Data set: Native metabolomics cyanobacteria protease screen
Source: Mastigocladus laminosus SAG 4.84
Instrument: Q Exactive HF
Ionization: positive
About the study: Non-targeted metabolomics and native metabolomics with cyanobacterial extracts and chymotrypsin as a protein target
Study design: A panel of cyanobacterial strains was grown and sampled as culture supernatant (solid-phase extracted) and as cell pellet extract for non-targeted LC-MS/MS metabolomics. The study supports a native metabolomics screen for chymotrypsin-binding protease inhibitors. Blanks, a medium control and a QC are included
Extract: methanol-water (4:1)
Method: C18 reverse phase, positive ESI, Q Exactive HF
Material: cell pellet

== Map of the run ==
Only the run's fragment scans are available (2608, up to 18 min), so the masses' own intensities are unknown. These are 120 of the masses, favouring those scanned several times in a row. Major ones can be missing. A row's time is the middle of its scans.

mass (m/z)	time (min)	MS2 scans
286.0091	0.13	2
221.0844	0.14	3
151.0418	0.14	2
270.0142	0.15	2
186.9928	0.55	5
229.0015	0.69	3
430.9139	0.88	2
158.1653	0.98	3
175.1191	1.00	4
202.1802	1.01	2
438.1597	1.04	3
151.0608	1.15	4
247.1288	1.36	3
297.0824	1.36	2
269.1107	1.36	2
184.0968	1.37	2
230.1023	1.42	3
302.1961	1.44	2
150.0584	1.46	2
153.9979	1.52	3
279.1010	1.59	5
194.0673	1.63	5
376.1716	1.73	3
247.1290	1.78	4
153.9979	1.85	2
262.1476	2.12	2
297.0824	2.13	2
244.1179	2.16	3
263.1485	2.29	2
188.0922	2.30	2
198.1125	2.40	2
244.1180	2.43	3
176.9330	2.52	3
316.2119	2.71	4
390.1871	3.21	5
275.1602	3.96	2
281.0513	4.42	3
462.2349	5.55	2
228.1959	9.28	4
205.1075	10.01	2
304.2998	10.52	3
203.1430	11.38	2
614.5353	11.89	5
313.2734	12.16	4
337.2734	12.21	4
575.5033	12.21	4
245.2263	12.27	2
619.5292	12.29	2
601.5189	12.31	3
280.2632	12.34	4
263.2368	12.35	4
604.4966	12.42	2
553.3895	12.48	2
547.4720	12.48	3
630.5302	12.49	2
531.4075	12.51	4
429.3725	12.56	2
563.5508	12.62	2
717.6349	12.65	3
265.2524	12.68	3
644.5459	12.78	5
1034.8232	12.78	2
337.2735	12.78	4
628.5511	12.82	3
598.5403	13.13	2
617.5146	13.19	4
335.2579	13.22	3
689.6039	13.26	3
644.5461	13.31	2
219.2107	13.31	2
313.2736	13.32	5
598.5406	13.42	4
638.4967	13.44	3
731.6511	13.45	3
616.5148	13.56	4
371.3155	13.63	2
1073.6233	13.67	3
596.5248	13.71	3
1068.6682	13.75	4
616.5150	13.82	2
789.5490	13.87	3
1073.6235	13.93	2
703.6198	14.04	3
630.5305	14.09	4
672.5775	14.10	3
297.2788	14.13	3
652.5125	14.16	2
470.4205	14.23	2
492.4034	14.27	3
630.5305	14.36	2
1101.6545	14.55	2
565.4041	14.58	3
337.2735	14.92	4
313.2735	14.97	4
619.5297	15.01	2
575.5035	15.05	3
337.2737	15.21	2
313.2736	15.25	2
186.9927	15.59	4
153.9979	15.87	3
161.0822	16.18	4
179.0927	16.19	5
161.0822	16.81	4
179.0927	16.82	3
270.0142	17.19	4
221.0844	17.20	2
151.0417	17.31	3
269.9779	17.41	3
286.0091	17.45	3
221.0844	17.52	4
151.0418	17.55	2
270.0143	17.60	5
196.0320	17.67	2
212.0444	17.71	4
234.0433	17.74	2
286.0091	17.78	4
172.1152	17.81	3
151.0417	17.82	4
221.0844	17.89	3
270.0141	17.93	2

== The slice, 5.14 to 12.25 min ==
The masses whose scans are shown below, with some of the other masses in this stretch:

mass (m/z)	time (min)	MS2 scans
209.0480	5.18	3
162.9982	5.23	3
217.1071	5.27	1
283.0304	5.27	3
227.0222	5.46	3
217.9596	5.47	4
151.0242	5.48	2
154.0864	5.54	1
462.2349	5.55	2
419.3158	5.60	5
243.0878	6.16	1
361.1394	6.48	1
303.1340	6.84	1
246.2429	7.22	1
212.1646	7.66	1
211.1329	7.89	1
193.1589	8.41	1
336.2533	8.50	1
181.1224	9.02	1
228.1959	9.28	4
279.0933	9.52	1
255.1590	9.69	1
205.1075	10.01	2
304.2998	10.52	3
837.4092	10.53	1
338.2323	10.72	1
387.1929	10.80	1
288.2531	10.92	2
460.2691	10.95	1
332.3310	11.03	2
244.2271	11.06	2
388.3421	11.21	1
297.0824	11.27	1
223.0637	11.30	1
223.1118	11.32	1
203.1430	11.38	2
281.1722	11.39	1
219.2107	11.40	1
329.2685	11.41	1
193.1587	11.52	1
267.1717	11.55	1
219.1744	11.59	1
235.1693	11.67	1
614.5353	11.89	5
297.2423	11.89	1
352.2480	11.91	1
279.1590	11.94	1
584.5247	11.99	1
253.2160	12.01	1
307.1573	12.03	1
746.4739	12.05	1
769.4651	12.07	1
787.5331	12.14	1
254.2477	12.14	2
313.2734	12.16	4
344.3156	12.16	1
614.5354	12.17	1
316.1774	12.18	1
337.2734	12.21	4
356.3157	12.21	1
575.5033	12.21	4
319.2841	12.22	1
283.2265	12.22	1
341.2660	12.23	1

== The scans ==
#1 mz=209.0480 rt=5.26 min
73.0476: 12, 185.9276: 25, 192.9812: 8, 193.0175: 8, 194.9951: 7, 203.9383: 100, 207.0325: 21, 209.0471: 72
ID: Reads as inorganic or metal-containing ion.

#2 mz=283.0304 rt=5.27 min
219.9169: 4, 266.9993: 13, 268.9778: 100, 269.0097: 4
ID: Reads as inorganic or metal-containing ion.

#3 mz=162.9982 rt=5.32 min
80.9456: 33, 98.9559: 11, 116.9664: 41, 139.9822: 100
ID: Reads as inorganic or metal-containing ion.

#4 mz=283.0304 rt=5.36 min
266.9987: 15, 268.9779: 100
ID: Reads as inorganic or metal-containing ion.

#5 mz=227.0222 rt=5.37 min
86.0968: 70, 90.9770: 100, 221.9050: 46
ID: Reads as inorganic or metal-containing ion. A better scan would help confirm this.

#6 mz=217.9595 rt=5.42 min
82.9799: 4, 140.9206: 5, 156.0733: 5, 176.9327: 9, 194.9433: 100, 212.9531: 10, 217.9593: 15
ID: Reads as inorganic or metal-containing ion.

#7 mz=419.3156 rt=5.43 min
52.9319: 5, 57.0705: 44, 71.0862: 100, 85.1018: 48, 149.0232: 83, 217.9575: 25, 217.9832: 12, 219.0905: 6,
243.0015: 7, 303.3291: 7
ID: Candidate ion formulas, none certain: C26H43O4+, score 0.87. If right, neutral C26H42O4, [M+H]+. Under C26H43O4+: assigned ions: 149.0232 C8H5O3+, 85.1018 C6H13+, 71.0862 C5H11+, 57.0705 C4H9+. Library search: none.

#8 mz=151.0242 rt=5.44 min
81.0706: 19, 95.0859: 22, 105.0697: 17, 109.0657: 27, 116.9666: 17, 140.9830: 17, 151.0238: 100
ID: Best ion formula, uncertain: C4H7O6+. May be an in-source fragment.

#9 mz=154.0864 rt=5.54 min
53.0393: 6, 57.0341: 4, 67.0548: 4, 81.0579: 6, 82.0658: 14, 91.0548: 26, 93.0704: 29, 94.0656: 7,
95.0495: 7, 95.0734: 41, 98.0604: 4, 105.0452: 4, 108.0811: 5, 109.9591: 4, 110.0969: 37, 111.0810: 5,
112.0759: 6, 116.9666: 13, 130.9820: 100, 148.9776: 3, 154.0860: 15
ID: The ion is C8H12NO2+.
Fragment ions: 53.0393 = C4H5+; 57.0341 = C3H5O+ (loss of C5H7NO); 82.0658 = C5H8N+ (loss of C3H4O2); 91.0548 = C7H7+ (loss of CH5NO2); 93.0704 = C7H9+ (loss of CH3NO2); 94.0656 = C6H8N+ (loss of C2H4O2); 95.0495 = C6H7O+ (loss of C2H5NO); 98.0604 = C5H8NO+ (loss of C3H4O); 108.0811 = C7H10N+ (loss of CH2O2); 110.0969 = C7H12N+ (loss of CO2); 111.0810 = C7H11O+ (loss of HNCO); 112.0759 = C6H10NO+ (loss of C2H2O); 154.0860 = C8H12NO2+ (precursor)

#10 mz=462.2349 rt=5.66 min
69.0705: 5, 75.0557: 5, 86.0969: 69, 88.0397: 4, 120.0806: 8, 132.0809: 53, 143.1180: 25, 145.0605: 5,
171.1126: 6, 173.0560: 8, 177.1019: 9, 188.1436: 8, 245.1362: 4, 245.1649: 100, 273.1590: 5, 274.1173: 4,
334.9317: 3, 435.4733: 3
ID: Best ion formula, uncertain: C22H32N5O6+.
Fragment ions: 69.0705 = C5H9+; 75.0557 = C2H7N2O+; 86.0969 = C5H12N+; 120.0806 = C8H10N+; 132.0809 = C9H10N+; 143.1180 = C7H15N2O+; 145.0605 = C5H9N2O3+; 171.1126 = C8H15N2O2+; 173.0560 = C6H9N2O4+; 177.1019 = C10H13N2O+; 188.1436 = C13H18N+; 245.1649 = C15H21N2O+

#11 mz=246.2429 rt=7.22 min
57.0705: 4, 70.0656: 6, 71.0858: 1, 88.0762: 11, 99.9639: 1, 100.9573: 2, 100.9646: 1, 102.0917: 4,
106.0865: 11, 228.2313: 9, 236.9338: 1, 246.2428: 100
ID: The ion is C14H32NO2+.
Fragment ions: 57.0705 = C4H9+; 71.0858 = C5H11+; 246.2428 = C14H32NO2+ (precursor)

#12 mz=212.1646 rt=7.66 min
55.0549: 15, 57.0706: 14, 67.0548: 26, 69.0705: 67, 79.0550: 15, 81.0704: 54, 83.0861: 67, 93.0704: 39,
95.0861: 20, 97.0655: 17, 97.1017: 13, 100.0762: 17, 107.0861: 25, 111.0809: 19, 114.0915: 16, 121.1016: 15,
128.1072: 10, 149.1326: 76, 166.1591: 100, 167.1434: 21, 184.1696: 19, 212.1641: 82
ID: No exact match. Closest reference: Dodecanedioic acid, O=C(O)CCCCCCCCCCC(=O)O ([M+H-H2O]+ 213.1485), shifted by -0.9840 (+HN -O). That gives C12H22NO2+. Suggests O replaced by NH (such as acid to amide). The scaffold is a hypothesis.
Fragment ions: 55.0549 = C4H7+; 57.0706 = C4H9+; 67.0548 = C5H7+; 69.0705 = C5H9+; 79.0550 = C6H7+; 81.0704 = C6H9+; 83.0861 = C6H11+; 93.0704 = C7H9+; 95.0861 = C7H11+; 97.0655 = C6H9O+; 97.1017 = C7H13+; 107.0861 = C8H11+; 111.0809 = C7H11O+; 114.0915 = C6H12NO+ (loss of C6H10O); 121.1016 = C9H13+ (loss of C3H9NO2); 149.1326 = C11H17+ (loss of CH5NO2); 166.1591 = C11H20N+ (loss of CH2O2); 167.1434 = C11H19O+ (loss of CH3NO); 212.1641 = C12H22NO2+ (precursor)

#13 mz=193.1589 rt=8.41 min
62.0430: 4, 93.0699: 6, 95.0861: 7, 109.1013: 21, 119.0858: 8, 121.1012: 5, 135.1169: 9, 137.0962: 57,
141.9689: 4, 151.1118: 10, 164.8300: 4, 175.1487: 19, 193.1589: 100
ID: C13H21O+; most likely C13H20O as [M+H]+. No structure assigned.
Fragment ions: 93.0699 = C7H9+; 95.0861 = C7H11+ (loss of C6H10O); 109.1013 = C8H13+ (loss of C5H8O); 119.0858 = C9H11+ (loss of C4H10O); 121.1012 = C9H13+ (loss of C4H8O); 135.1169 = C10H15+ (loss of C3H6O); 137.0962 = C9H13O+ (loss of C4H8); 151.1118 = C10H15O+ (loss of C3H6); 175.1487 = C13H19+ (loss of H2O); 193.1589 = C13H21O+ (precursor)
Ranked candidates for C13H20O [M+H]+: Ionone, CC(=O)C=CC1C(C)=CCCC1(C)C: 0.42; 3,5,5-trimethyl-6-(2-methylprop-1-enyl)cyclohex-3-en-1-one, CC(C)=CC1C(=O)CC(C)=CC1(C)C: 0.04; something else: 0.54

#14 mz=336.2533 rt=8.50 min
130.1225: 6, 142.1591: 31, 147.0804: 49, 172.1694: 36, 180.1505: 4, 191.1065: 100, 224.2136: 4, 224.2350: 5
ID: The ion is C20H34NO3+.
Fragment ions: 130.1225 = C7H16NO+; 142.1591 = C9H20N+; 147.0804 = C10H11O+; 172.1694 = C10H22NO+; 191.1065 = C12H15O2+

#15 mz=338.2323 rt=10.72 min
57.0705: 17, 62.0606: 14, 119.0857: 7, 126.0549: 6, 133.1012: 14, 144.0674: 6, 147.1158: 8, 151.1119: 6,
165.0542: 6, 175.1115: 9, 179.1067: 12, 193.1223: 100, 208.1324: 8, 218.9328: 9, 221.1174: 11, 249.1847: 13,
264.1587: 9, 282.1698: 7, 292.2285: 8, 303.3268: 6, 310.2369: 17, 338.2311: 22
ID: The ion is C19H32NO4+.
Fragment ions: 57.0705 = C4H9+; 62.0606 = C2H8NO+; 119.0857 = C9H11+; 126.0549 = C6H8NO2+; 133.1012 = C10H13+; 151.1119 = C10H15O+; 165.0542 = C9H9O3+; 175.1115 = C12H15O+; 179.1067 = C11H15O2+; 193.1223 = C12H17O2+; 221.1174 = C13H17O3+; 249.1847 = C16H25O2+ (loss of C3H7NO2); 282.1698 = C15H24NO4+ (loss of C4H8); 292.2285 = C18H30NO2+ (loss of CH2O2); 338.2311 = C19H32NO4+ (precursor)

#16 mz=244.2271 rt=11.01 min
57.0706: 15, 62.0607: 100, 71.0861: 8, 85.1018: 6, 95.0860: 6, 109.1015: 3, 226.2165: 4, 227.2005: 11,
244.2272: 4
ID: N-lauroylethanolamine, C14H29NO2, [M+H]+, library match (level 2). SMILES C(CO)NC(=O)CCCCCCCCCCC Lipid shorthand: NAE 12:0. Branching and double-bond position are not determined by this spectrum. Belongs to Organic nitrogen compounds / Organonitrogen compounds.
Fragment ions: 57.0706 = C4H9+; 62.0607 = C2H8NO+; 71.0861 = C5H11+; 95.0860 = C7H11+; 109.1015 = C8H13+; 226.2165 = C14H28NO+ (loss of H2O); 227.2005 = C14H27O2+ (loss of NH3); 244.2272 = C14H30NO2+ (precursor)

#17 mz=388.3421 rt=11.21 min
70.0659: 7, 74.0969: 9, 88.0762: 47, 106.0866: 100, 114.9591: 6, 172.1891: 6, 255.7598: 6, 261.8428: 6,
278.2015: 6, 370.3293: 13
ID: C22H46NO4+; most likely C22H45NO4 as [M+H]+. No structure assigned. Class: Fatty Acyls.
Fragment ions: 70.0659 = C4H8N+; 74.0969 = C4H12N+; 88.0762 = C4H10NO+; 106.0866 = C4H12NO2+
Ranked candidates for C22H45NO4 [M+H]+: 12-hydroxy-N,N-bis(2-hydroxyethyl)octadecanamide, CCCCCCC(O)CCCCCCCCCCC(=O)N(CCO)CCO: 0.46; something else: 0.54

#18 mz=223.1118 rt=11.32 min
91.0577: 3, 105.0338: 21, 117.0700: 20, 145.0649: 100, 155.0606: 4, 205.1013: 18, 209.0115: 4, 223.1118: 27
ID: C16H15O+; most likely C16H14O as [M+H]+. No structure assigned.
Fragment ions: 105.0338 = C7H5O+; 117.0700 = C9H9+; 145.0649 = C10H9O+ (loss of C6H6); 205.1013 = C16H13+ (loss of H2O); 223.1118 = C16H15O+ (precursor)
Ranked candidates for C16H14O [M+H]+: 4-phenyl-3,4-dihydro-2H-naphthalen-1-one, O=C1CCC(c2ccccc2)c2ccccc21: 0.09; Dypnone, CC(=CC(=O)c1ccccc1)c1ccccc1: 0.07; something else: 0.84

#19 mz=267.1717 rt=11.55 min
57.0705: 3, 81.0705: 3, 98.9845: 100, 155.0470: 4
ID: C12H27O4P, seen as [M+H]+; assigned to Tributyl phosphate, CCCCOP(=O)(OCCCC)OCCCC. Class: Organic phosphoric acids and derivatives.
Fragment ions: 98.9845 = H4O4P+
Ranked candidates for C12H27O4P [M+H]+: Tributyl phosphate, CCCCOP(=O)(OCCCC)OCCCC: 0.91; something else: 0.09

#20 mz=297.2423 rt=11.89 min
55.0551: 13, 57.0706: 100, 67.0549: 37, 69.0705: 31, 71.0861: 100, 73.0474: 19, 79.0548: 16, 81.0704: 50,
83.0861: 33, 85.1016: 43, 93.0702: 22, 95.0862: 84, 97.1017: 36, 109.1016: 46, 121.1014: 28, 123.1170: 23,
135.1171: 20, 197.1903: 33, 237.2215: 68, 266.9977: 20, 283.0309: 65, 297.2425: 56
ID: The ion is C18H33O3+.
Fragment ions: 55.0551 = C4H7+; 57.0706 = C4H9+; 67.0549 = C5H7+; 69.0705 = C5H9+; 71.0861 = C5H11+; 79.0548 = C6H7+; 81.0704 = C6H9+; 83.0861 = C6H11+; 85.1016 = C6H13+; 93.0702 = C7H9+; 95.0862 = C7H11+; 97.1017 = C7H13+; 109.1016 = C8H13+; 121.1014 = C9H13+; 123.1170 = C9H15+; 135.1171 = C10H15+; 197.1903 = C13H25O+; 237.2215 = C16H29O+ (loss of C2H4O2); 297.2425 = C18H33O3+ (precursor)

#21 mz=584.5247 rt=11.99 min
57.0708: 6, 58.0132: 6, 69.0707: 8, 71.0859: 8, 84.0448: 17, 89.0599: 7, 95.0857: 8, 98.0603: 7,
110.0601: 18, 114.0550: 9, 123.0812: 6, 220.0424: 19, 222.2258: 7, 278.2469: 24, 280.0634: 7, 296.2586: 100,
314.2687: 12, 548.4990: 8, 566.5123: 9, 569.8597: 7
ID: The ion is C35H70NO5+.
Fragment ions: 57.0708 = C4H9+; 69.0707 = C5H9+; 71.0859 = C5H11+; 84.0448 = C4H6NO+; 95.0857 = C7H11+; 98.0603 = C5H8NO+; 110.0601 = C6H8NO+; 114.0550 = C5H8NO2+; 123.0812 = C8H11O+; 296.2586 = C18H34NO2+

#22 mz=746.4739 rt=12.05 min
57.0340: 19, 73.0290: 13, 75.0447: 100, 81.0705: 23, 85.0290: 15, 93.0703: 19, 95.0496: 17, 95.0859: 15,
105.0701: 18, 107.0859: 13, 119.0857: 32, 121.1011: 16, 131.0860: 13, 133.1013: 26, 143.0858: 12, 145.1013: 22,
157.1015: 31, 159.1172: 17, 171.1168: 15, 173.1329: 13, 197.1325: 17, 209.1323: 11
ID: By mass alone: 173.1329 C13H17+, 171.1168 C13H15+, 159.1172 C12H15+, 157.1015 C12H13+, 145.1013 C11H13+, 143.0858 C11H11+, 133.1013 C10H13+, 131.0860 C10H11+, 121.1011 C9H13+, 119.0857 C9H11+, 107.0859 C8H11+, 105.0701 C8H9+, 95.0859 C7H11+, 95.0496 C6H7O+, 93.0703 C7H9+, 85.0290 C4H5O2+, 81.0705 C6H9+, 75.0447 C3H7O2+, 73.0290 C3H5O2+, 57.0340 C3H5O+. Candidate ion formulas, none certain: C42H69NO8P+, score 0.18. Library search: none.

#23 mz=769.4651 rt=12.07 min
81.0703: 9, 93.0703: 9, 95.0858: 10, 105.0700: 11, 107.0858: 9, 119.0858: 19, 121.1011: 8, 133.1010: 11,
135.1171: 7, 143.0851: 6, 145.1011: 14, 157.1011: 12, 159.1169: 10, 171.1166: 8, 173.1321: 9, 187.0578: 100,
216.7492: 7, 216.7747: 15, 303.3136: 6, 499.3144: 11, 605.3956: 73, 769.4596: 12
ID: C46H66NaO8+; most likely C46H66O8 as [M+Na]+. No structure assigned. Class: Prenol lipids.
Fragment ions: 81.0703 = C6H9+; 93.0703 = C7H9+; 95.0858 = C7H11+; 105.0700 = C8H9+; 107.0858 = C8H11+; 119.0858 = C9H11+; 121.1011 = C9H13+; 133.1010 = C10H13+; 135.1171 = C10H15+; 143.0851 = C11H11+; 145.1011 = C11H13+; 157.1011 = C12H13+; 159.1169 = C12H15+; 171.1166 = C13H15+; 173.1321 = C13H17+; 187.0578 = C6H12NaO5+; 769.4596 = C46H66NaO8+ (precursor)

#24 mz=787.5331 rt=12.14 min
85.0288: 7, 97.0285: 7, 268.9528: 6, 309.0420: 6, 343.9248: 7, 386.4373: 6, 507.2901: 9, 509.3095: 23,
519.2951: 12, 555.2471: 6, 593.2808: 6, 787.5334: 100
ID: Best ion formula, uncertain: C44H76NaO10+.
Fragment ions: 85.0288 = C4H5O2+; 97.0285 = C5H5O2+; 509.3095 = C26H46NaO8+; 787.5334 = C44H76NaO10+ (precursor)

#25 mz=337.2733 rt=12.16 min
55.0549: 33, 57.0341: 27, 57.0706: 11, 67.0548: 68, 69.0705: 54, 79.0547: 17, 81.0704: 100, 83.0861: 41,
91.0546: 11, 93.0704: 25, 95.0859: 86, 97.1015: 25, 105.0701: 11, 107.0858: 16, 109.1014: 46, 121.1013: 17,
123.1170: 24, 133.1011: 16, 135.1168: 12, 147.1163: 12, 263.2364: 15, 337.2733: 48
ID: The ion is C21H37O3+.
Fragment ions: 55.0549 = C4H7+; 57.0341 = C3H5O+; 57.0706 = C4H9+; 67.0548 = C5H7+; 69.0705 = C5H9+; 79.0547 = C6H7+; 81.0704 = C6H9+; 83.0861 = C6H11+; 91.0546 = C7H7+; 93.0704 = C7H9+; 95.0859 = C7H11+; 97.1015 = C7H13+; 105.0701 = C8H9+; 107.0858 = C8H11+; 109.1014 = C8H13+; 121.1013 = C9H13+; 123.1170 = C9H15+; 133.1011 = C10H13+; 135.1168 = C10H15+; 147.1163 = C11H15+; 337.2733 = C21H37O3+ (precursor)

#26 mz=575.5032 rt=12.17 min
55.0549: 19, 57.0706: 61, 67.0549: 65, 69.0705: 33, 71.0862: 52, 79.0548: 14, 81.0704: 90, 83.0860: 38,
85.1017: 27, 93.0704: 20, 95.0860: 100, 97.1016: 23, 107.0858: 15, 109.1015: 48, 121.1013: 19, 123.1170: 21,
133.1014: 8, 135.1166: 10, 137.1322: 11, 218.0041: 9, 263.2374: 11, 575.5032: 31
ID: The ion is C37H67O4+.
Fragment ions: 55.0549 = C4H7+; 57.0706 = C4H9+; 67.0549 = C5H7+; 69.0705 = C5H9+; 71.0862 = C5H11+; 79.0548 = C6H7+; 81.0704 = C6H9+; 83.0860 = C6H11+; 85.1017 = C6H13+; 93.0704 = C7H9+; 95.0860 = C7H11+; 97.1016 = C7H13+; 107.0858 = C8H11+; 109.1015 = C8H13+; 121.1013 = C9H13+; 123.1170 = C9H15+; 133.1014 = C10H13+; 135.1166 = C10H15+; 137.1322 = C10H17+; 263.2374 = C18H31O+; 575.5032 = C37H67O4+ (precursor)

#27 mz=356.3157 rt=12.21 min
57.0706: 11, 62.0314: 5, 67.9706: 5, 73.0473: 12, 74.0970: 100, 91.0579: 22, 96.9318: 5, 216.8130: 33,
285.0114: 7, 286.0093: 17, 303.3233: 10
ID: The ion is C21H42NO3+.
Fragment ions: 57.0706 = C4H9+; 74.0970 = C4H12N+

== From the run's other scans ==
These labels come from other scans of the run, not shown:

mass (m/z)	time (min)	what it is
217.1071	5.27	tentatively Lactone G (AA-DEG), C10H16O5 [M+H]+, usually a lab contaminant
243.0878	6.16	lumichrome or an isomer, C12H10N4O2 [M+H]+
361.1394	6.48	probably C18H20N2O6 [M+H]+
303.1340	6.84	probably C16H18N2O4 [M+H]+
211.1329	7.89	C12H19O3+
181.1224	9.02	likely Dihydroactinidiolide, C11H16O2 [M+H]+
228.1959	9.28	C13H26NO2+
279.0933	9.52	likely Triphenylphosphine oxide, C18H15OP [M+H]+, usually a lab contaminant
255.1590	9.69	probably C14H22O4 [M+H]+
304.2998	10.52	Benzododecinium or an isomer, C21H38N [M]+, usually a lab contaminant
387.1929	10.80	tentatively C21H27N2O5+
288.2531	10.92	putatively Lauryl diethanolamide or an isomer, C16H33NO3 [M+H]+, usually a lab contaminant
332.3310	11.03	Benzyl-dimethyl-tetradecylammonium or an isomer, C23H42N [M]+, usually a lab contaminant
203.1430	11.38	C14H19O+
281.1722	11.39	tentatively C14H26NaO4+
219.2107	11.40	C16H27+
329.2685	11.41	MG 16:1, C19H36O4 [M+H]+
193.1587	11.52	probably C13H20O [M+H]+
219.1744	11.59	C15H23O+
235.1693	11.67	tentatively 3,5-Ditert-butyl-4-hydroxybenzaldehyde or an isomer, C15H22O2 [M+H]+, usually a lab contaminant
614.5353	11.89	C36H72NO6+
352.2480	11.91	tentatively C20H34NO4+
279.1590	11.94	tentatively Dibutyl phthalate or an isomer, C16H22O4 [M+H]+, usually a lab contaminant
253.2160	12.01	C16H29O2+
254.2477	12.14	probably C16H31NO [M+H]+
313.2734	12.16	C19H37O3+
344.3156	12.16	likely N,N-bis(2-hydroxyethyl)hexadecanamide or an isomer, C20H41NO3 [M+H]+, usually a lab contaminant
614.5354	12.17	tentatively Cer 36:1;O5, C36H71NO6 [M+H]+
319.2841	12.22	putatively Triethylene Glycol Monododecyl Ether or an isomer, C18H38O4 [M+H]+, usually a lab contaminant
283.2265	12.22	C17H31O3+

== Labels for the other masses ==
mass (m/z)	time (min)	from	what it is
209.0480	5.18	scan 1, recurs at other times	probably an inorganic or metal-containing ion (perhaps background, or a peak's tail)
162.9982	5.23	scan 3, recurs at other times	probably an inorganic or metal-containing ion (perhaps background, or a peak's tail)
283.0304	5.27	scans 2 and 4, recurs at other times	probably an inorganic or metal-containing ion (perhaps background, or a peak's tail)
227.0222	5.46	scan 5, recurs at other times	probably an inorganic or metal-containing ion (perhaps background, or a peak's tail)
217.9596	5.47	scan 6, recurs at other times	probably an inorganic or metal-containing ion (perhaps background, or a peak's tail)
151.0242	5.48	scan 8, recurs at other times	tentatively C4H7O6+ (perhaps background, or a peak's tail)
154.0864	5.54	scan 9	C8H12NO2+
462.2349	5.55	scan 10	tentatively C22H32N5O6+
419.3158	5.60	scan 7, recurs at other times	unknown (perhaps background, or a peak's tail)
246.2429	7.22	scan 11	C14H32NO2+
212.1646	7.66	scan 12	C12H22NO2+
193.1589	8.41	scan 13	probably C13H20O [M+H]+
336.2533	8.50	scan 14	C20H34NO3+
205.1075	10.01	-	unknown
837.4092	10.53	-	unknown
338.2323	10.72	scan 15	C19H32NO4+
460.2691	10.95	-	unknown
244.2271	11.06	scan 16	putatively N-lauroylethanolamine or an isomer, C14H29NO2 [M+H]+
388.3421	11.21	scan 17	probably C22H45NO4 [M+H]+
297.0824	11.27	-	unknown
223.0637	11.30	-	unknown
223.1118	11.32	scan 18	probably C16H14O [M+H]+
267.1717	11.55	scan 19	Tributyl phosphate, C12H27O4P [M+H]+, usually a lab contaminant
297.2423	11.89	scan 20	C18H33O3+
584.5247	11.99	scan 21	C35H70NO5+
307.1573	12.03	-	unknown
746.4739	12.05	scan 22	unknown
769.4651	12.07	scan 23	probably C46H66O8 [M+Na]+
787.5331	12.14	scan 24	tentatively C44H76NaO10+
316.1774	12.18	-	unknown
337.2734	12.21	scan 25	C21H37O3+
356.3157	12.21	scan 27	C21H42NO3+
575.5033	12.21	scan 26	C37H67O4+
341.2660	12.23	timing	probably [M+Na]+ of the molecule that gives 319.2841 (putatively Triethylene Glycol Monododecyl Ether or an isomer), usually a lab contaminant

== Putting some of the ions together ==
- At 12.22 min, 2 masses probably come from one molecule, putatively Triethylene Glycol Monododecyl Ether or an isomer (C18H38O4), usually a lab contaminant: 319.2841 [M+H]+ and 341.2660 [M+Na]+.